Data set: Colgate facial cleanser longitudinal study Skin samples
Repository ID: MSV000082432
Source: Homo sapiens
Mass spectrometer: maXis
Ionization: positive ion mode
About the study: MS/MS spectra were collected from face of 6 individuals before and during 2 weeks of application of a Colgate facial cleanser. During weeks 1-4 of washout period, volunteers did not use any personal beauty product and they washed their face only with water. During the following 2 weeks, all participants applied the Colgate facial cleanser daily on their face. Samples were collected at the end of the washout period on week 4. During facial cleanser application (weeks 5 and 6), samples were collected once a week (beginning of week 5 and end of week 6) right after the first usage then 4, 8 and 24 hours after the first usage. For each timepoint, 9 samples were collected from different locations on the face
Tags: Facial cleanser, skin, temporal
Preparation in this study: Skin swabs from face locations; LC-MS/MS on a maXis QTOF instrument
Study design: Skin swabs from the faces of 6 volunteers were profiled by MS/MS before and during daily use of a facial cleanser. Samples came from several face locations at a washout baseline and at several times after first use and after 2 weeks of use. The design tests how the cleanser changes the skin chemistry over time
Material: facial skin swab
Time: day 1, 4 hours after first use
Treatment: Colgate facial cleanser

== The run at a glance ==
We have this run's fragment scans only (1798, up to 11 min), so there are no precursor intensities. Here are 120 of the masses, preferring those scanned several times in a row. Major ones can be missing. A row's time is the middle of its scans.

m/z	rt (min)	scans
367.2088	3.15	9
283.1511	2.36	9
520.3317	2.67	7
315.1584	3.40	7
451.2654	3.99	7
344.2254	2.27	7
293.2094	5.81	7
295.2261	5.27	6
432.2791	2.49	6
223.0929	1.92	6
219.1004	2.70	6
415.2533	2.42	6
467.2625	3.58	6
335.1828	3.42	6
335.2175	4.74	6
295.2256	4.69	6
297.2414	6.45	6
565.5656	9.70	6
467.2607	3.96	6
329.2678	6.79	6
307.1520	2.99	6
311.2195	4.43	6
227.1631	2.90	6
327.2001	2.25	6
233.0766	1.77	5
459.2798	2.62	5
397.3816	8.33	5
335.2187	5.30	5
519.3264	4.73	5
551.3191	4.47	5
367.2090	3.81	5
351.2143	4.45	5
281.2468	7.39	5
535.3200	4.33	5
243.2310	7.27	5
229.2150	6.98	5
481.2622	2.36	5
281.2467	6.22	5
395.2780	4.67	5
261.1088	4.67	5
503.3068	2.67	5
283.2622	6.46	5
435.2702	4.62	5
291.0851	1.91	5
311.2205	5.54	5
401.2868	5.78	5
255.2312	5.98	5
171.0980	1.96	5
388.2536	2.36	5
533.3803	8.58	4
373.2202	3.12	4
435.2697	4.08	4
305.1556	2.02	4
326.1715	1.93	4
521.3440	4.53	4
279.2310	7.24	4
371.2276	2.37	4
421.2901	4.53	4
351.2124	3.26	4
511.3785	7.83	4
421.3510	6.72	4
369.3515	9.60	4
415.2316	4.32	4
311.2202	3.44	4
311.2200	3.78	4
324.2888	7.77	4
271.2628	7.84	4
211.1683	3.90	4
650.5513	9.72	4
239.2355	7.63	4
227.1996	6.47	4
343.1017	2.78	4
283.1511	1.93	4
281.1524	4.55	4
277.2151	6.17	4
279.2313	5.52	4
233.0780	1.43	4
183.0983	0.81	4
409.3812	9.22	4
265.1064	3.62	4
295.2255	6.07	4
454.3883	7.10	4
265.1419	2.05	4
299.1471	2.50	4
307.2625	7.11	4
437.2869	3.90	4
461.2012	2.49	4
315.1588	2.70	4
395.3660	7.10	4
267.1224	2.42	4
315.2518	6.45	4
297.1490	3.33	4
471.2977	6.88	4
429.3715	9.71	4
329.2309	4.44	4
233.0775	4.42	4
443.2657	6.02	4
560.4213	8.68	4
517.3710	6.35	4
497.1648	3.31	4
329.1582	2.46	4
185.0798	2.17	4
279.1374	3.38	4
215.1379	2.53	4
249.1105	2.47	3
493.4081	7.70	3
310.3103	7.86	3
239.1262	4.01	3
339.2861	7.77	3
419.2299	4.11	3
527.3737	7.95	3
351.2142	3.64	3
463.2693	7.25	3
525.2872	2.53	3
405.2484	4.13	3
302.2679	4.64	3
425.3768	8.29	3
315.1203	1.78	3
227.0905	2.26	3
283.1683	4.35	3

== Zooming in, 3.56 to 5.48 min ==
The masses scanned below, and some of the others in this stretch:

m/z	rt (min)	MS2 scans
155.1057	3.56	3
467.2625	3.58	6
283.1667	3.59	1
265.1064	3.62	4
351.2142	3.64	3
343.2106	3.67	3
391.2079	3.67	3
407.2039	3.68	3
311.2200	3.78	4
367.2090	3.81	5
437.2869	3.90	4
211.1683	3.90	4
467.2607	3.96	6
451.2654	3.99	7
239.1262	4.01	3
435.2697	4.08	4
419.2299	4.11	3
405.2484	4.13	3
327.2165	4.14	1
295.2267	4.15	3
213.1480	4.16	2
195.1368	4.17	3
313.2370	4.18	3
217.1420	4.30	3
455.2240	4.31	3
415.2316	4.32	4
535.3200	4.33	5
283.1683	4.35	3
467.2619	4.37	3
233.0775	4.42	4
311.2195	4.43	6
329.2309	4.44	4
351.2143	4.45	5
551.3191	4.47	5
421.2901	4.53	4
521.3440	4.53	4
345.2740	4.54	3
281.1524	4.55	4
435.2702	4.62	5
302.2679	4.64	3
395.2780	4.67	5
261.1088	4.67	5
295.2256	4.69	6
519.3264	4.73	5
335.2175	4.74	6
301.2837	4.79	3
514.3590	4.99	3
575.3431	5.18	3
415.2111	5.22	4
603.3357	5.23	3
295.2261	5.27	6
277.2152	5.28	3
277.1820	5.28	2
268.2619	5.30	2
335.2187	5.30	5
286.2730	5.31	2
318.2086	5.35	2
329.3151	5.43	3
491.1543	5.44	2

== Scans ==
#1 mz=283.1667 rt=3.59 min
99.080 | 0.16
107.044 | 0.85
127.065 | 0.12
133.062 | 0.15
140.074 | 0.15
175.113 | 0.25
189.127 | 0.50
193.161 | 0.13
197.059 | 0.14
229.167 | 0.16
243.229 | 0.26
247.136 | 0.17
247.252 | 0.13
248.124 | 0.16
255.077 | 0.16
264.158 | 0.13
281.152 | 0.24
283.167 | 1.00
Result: Best ion formula, uncertain: C19H23O2+. A better scan would help confirm this. Much of the strong signal is not assigned to this ion.

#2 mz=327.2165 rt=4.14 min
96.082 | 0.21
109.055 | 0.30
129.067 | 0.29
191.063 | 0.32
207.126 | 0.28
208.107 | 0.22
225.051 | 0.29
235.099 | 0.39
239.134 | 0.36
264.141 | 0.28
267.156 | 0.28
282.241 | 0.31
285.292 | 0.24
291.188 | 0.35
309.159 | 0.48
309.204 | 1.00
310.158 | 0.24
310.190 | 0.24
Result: Best ion formula, uncertain: C18H31O5+. Another ion of the same compound would help confirm this. Much of the strong signal is not assigned to this ion.

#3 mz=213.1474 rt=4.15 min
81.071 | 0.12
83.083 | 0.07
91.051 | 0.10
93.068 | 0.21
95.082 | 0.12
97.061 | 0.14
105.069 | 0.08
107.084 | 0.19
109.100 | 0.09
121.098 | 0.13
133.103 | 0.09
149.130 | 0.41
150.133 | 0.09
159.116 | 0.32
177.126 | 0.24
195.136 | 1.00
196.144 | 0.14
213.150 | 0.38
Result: The ion is C12H21O3+. A better scan would help confirm this.

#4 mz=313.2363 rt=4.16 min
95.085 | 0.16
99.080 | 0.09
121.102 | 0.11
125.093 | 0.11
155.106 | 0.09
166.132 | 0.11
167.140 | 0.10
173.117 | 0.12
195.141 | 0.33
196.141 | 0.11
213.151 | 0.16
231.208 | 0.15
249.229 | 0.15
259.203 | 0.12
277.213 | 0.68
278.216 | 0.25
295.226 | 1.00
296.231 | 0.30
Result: Best ion formula, uncertain: C18H33O4+. A better scan would help confirm this.

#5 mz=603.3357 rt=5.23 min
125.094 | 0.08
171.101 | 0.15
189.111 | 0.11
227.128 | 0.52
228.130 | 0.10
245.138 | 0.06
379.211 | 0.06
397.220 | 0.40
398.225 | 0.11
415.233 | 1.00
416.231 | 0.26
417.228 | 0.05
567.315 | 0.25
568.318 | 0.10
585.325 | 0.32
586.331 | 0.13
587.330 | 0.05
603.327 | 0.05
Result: Best ion formula, uncertain: C30H51O12+.
Assigned peaks:
m/z 585.325 C30H49O11+ loss of H2O
m/z 567.315 C30H47O10+ loss of 2 H2O
m/z 415.233 C21H35O8+
m/z 397.220 C21H33O7+
m/z 379.211 C21H31O6+
m/z 245.138 C12H21O5+
m/z 227.128 C12H19O4+
m/z 189.111 C9H17O4+
m/z 171.101 C9H15O3+

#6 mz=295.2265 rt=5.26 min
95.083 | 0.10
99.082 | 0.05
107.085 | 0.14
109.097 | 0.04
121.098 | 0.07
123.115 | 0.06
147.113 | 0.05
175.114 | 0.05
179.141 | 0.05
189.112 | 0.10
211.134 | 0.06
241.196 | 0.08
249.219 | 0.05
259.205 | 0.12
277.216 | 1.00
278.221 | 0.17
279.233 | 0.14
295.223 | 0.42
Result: Ion C18H31O3+, likely [M+H]+ of C18H30O3; structure open.
Assigned peaks:
m/z 295.223 precursor
m/z 277.216 C18H29O2+ loss of H2O
m/z 259.205 C18H27O+ loss of 2 H2O
m/z 241.196 C18H25+ loss of 3 H2O
m/z 211.134 C12H19O3+ loss of C6H12
m/z 107.085 C8H11+

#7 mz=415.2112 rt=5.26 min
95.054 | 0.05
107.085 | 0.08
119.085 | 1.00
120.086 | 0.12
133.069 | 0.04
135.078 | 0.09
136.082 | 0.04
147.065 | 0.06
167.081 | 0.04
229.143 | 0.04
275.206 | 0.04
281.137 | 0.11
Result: Ion C24H31O6+, likely [M+H]+ of C24H30O6; structure open.
Assigned peaks:
m/z 281.137 C15H21O5+
m/z 229.143 C12H21O4+
m/z 147.065 C6H11O4+
m/z 119.085 C9H11+
m/z 107.085 C8H11+

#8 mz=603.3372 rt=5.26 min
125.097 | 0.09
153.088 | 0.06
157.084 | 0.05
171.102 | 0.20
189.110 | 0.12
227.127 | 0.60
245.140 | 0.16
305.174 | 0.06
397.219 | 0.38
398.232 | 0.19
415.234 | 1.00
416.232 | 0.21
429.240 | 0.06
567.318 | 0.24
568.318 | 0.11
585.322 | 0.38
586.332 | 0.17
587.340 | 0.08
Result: Best ion formula, uncertain: C30H51O12+.
Assigned peaks:
m/z 585.322 C30H49O11+ loss of H2O
m/z 567.318 C30H47O10+ loss of 2 H2O
m/z 415.234 C21H35O8+
m/z 397.219 C21H33O7+
m/z 305.174 C18H25O4+
m/z 245.140 C12H21O5+
m/z 227.127 C12H19O4+
m/z 171.102 C9H15O3+
m/z 125.097 C8H13O+

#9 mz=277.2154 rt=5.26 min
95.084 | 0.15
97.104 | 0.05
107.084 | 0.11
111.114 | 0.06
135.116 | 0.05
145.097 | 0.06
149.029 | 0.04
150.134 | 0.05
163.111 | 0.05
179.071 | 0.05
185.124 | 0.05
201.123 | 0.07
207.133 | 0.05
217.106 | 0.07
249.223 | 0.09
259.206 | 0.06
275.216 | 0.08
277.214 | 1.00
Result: The ion is C18H29O2+.

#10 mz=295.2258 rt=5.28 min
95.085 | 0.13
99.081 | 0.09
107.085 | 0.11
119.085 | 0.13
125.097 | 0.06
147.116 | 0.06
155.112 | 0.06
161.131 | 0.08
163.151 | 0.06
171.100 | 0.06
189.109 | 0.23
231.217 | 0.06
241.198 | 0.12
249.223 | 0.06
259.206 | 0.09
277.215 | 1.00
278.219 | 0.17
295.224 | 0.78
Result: The ion is C18H31O3+.
Assigned peaks:
m/z 295.224 precursor
m/z 277.215 C18H29O2+ loss of H2O
m/z 259.206 C18H27O+ loss of 2 H2O
m/z 249.223 C17H29O+ loss of CH2O2
m/z 171.100 C9H15O3+
m/z 161.131 C12H17+
m/z 147.116 C11H15+
m/z 119.085 C9H11+
m/z 107.085 C8H11+
m/z 99.081 C6H11O+
m/z 95.085 C7H11+

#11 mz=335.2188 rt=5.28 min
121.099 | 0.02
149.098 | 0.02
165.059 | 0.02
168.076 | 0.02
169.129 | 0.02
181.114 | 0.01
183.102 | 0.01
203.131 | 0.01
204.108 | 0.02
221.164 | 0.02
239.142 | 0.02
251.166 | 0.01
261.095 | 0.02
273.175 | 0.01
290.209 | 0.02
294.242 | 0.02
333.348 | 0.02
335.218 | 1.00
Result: Best ion formula, uncertain: C20H31O4+. A better scan would help confirm this.

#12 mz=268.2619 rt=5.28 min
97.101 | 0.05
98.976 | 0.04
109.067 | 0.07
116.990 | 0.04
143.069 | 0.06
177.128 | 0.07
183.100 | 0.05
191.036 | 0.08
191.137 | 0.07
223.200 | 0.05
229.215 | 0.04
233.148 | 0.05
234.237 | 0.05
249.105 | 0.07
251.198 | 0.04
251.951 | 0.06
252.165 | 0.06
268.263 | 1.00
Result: Best ion formula, uncertain: C17H34NO+. A better scan would help confirm this.

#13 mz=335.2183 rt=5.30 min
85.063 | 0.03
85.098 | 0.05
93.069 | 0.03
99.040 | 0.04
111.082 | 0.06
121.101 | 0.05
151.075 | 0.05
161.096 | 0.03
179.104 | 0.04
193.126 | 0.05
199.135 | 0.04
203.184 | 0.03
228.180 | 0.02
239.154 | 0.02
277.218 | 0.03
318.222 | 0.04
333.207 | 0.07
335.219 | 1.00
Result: Best ion formula, uncertain: C20H31O4+. A better scan would help confirm this.

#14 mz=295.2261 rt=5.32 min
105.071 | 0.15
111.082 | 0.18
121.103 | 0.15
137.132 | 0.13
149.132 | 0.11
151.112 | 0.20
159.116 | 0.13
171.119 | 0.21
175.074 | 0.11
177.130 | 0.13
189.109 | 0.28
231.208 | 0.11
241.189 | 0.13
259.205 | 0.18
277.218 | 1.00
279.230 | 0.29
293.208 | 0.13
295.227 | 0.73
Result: The ion is C18H31O3+.

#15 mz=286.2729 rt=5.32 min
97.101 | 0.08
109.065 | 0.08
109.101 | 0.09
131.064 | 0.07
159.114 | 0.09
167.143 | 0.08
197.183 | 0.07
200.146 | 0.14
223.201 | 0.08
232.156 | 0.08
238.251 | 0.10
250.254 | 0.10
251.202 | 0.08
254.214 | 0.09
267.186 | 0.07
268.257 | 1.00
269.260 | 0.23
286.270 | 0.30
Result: The ion is C17H36NO2+. A better scan would help confirm this. Much of the strong signal is not assigned to this ion.

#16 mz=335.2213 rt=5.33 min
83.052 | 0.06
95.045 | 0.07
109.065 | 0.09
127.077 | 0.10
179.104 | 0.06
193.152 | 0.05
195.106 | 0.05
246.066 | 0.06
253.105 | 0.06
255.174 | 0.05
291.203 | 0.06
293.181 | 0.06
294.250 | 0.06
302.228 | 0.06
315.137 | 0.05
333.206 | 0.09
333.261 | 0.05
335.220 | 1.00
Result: Best ion formula, uncertain: C20H31O4+.

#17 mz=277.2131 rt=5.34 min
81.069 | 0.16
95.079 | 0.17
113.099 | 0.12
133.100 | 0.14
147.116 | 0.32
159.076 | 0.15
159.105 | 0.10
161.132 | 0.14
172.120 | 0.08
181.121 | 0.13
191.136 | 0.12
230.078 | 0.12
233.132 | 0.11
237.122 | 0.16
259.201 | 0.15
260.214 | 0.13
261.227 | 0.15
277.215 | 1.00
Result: Best ion formula, uncertain: C18H29O2+. A better scan would help confirm this.

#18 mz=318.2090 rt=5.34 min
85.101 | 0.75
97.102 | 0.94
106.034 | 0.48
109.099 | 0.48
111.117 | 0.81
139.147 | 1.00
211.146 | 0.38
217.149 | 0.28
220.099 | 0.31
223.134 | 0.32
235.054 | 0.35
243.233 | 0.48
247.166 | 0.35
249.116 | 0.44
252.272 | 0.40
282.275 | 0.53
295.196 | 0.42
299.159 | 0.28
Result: Ion C16H32NO3S+, likely [M+H]+ of C16H31NO3S; structure open.

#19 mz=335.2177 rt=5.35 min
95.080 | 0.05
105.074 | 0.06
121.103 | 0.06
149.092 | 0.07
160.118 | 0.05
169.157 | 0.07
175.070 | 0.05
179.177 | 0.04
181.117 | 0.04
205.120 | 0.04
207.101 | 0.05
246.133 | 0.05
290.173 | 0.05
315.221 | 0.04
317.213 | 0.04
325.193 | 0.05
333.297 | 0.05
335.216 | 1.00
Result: Best ion formula, uncertain: C18H32NaO4+. A better scan would help confirm this.

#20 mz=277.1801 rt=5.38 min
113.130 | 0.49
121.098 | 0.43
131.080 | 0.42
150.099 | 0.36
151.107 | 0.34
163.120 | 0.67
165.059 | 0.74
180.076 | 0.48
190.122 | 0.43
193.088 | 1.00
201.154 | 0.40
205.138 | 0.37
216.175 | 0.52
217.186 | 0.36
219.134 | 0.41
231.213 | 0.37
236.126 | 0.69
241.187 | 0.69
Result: Best ion formula, uncertain: C14H29O3S+. A better scan would help confirm this. Much of the strong signal is not assigned to this ion.

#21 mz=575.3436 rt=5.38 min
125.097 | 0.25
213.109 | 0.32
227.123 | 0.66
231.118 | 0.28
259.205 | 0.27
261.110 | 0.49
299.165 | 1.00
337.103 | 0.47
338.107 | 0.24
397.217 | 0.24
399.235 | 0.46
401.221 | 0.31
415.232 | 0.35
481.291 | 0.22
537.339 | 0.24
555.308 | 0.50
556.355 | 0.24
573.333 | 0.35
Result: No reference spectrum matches. Formula: undetermined. Low-mass fragments fit 125.097 C8H13O+.

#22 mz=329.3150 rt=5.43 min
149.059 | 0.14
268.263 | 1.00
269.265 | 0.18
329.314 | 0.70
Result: Likely N,N-dimethyl-3-(tetradecanoylamino)propan-1-amine oxide, CCCCCCCCCCCCCC(=O)NCCC[N+](C)(C)[O-] or a close isomer (C19H40N2O2, [M+H]+).
Assigned peaks:
m/z 329.314 precursor
m/z 268.263 C17H34NO+ loss of C2H7NO

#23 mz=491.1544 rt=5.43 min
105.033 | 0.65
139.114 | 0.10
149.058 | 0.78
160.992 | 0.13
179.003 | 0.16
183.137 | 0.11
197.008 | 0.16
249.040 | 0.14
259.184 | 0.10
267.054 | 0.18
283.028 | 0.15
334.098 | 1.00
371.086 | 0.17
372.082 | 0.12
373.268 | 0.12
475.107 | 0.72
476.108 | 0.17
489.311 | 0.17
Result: Best ion formula, uncertain: C24H27O11+. A better scan would help confirm this. Much of the strong signal is not assigned to this ion.

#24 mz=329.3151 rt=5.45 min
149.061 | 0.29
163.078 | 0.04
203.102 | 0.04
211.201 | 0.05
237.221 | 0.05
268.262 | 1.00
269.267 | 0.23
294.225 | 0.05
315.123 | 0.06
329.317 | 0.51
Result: Ion C19H41N2O2+, likely [M+H]+ of C19H40N2O2; structure open. A better scan would help confirm this.
Assigned peaks:
m/z 329.317 precursor
m/z 268.262 C17H34NO+ loss of C2H7NO
m/z 237.221 C16H29O+
Chance of each structure for C19H40N2O2 [M+H]+:
N,N-dimethyl-3-(tetradecanoylamino)propan-1-amine oxide, CCCCCCCCCCCCCC(=O)NCCC[N+](C)(C)[O-] (0.42)
something else (0.58)

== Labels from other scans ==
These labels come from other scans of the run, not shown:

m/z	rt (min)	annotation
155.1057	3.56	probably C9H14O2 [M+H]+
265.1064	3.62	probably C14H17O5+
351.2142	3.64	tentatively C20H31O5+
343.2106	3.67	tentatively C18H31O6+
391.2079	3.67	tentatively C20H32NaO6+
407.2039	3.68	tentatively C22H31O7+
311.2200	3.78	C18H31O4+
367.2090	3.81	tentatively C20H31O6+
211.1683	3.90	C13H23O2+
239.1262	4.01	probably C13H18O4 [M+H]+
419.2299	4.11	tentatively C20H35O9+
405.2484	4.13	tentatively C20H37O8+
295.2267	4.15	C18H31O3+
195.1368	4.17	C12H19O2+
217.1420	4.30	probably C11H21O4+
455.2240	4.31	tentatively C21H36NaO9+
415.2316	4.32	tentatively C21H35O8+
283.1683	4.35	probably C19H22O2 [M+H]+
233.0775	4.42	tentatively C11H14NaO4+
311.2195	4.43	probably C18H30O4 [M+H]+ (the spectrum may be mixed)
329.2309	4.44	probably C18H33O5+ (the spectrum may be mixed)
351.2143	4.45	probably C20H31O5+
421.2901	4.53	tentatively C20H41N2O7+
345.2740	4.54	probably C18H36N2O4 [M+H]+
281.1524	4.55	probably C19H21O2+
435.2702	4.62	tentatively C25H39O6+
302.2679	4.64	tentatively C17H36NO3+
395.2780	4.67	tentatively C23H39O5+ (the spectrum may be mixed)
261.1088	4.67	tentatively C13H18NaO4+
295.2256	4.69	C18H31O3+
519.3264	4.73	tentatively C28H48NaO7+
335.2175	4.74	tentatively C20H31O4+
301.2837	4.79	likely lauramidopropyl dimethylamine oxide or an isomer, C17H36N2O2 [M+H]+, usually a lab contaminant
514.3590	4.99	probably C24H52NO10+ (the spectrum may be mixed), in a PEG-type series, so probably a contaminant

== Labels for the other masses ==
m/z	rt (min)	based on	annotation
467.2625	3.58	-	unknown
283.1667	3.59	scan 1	tentatively C19H23O2+ (the spectrum may be mixed)
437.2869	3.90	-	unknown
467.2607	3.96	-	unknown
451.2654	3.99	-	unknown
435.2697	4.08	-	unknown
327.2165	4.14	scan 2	tentatively C18H31O5+ (the spectrum may be mixed)
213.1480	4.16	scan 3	probably C12H21O3+
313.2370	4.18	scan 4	tentatively C18H33O4+
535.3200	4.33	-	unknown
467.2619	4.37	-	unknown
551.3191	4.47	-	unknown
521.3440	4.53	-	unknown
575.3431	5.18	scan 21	unknown
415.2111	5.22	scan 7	probably C24H30O6 [M+H]+
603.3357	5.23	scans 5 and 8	tentatively C30H51O12+
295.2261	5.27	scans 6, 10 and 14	probably C18H30O3 [M+H]+
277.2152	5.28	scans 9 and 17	probably C18H29O2+
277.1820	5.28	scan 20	tentatively C14H29O3S+ (the spectrum may be mixed)
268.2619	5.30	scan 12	tentatively C17H34NO+
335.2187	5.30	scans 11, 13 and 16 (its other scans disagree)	tentatively C20H31O4+
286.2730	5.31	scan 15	probably C17H36NO2+ (the spectrum may be mixed)
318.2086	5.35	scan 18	probably C16H31NO3S [M+H]+
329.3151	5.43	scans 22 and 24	likely N,N-dimethyl-3-(tetradecanoylamino)propan-1-amine oxide or an isomer, C19H40N2O2 [M+H]+, usually a lab contaminant
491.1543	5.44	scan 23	tentatively C24H27O11+ (the spectrum may be mixed)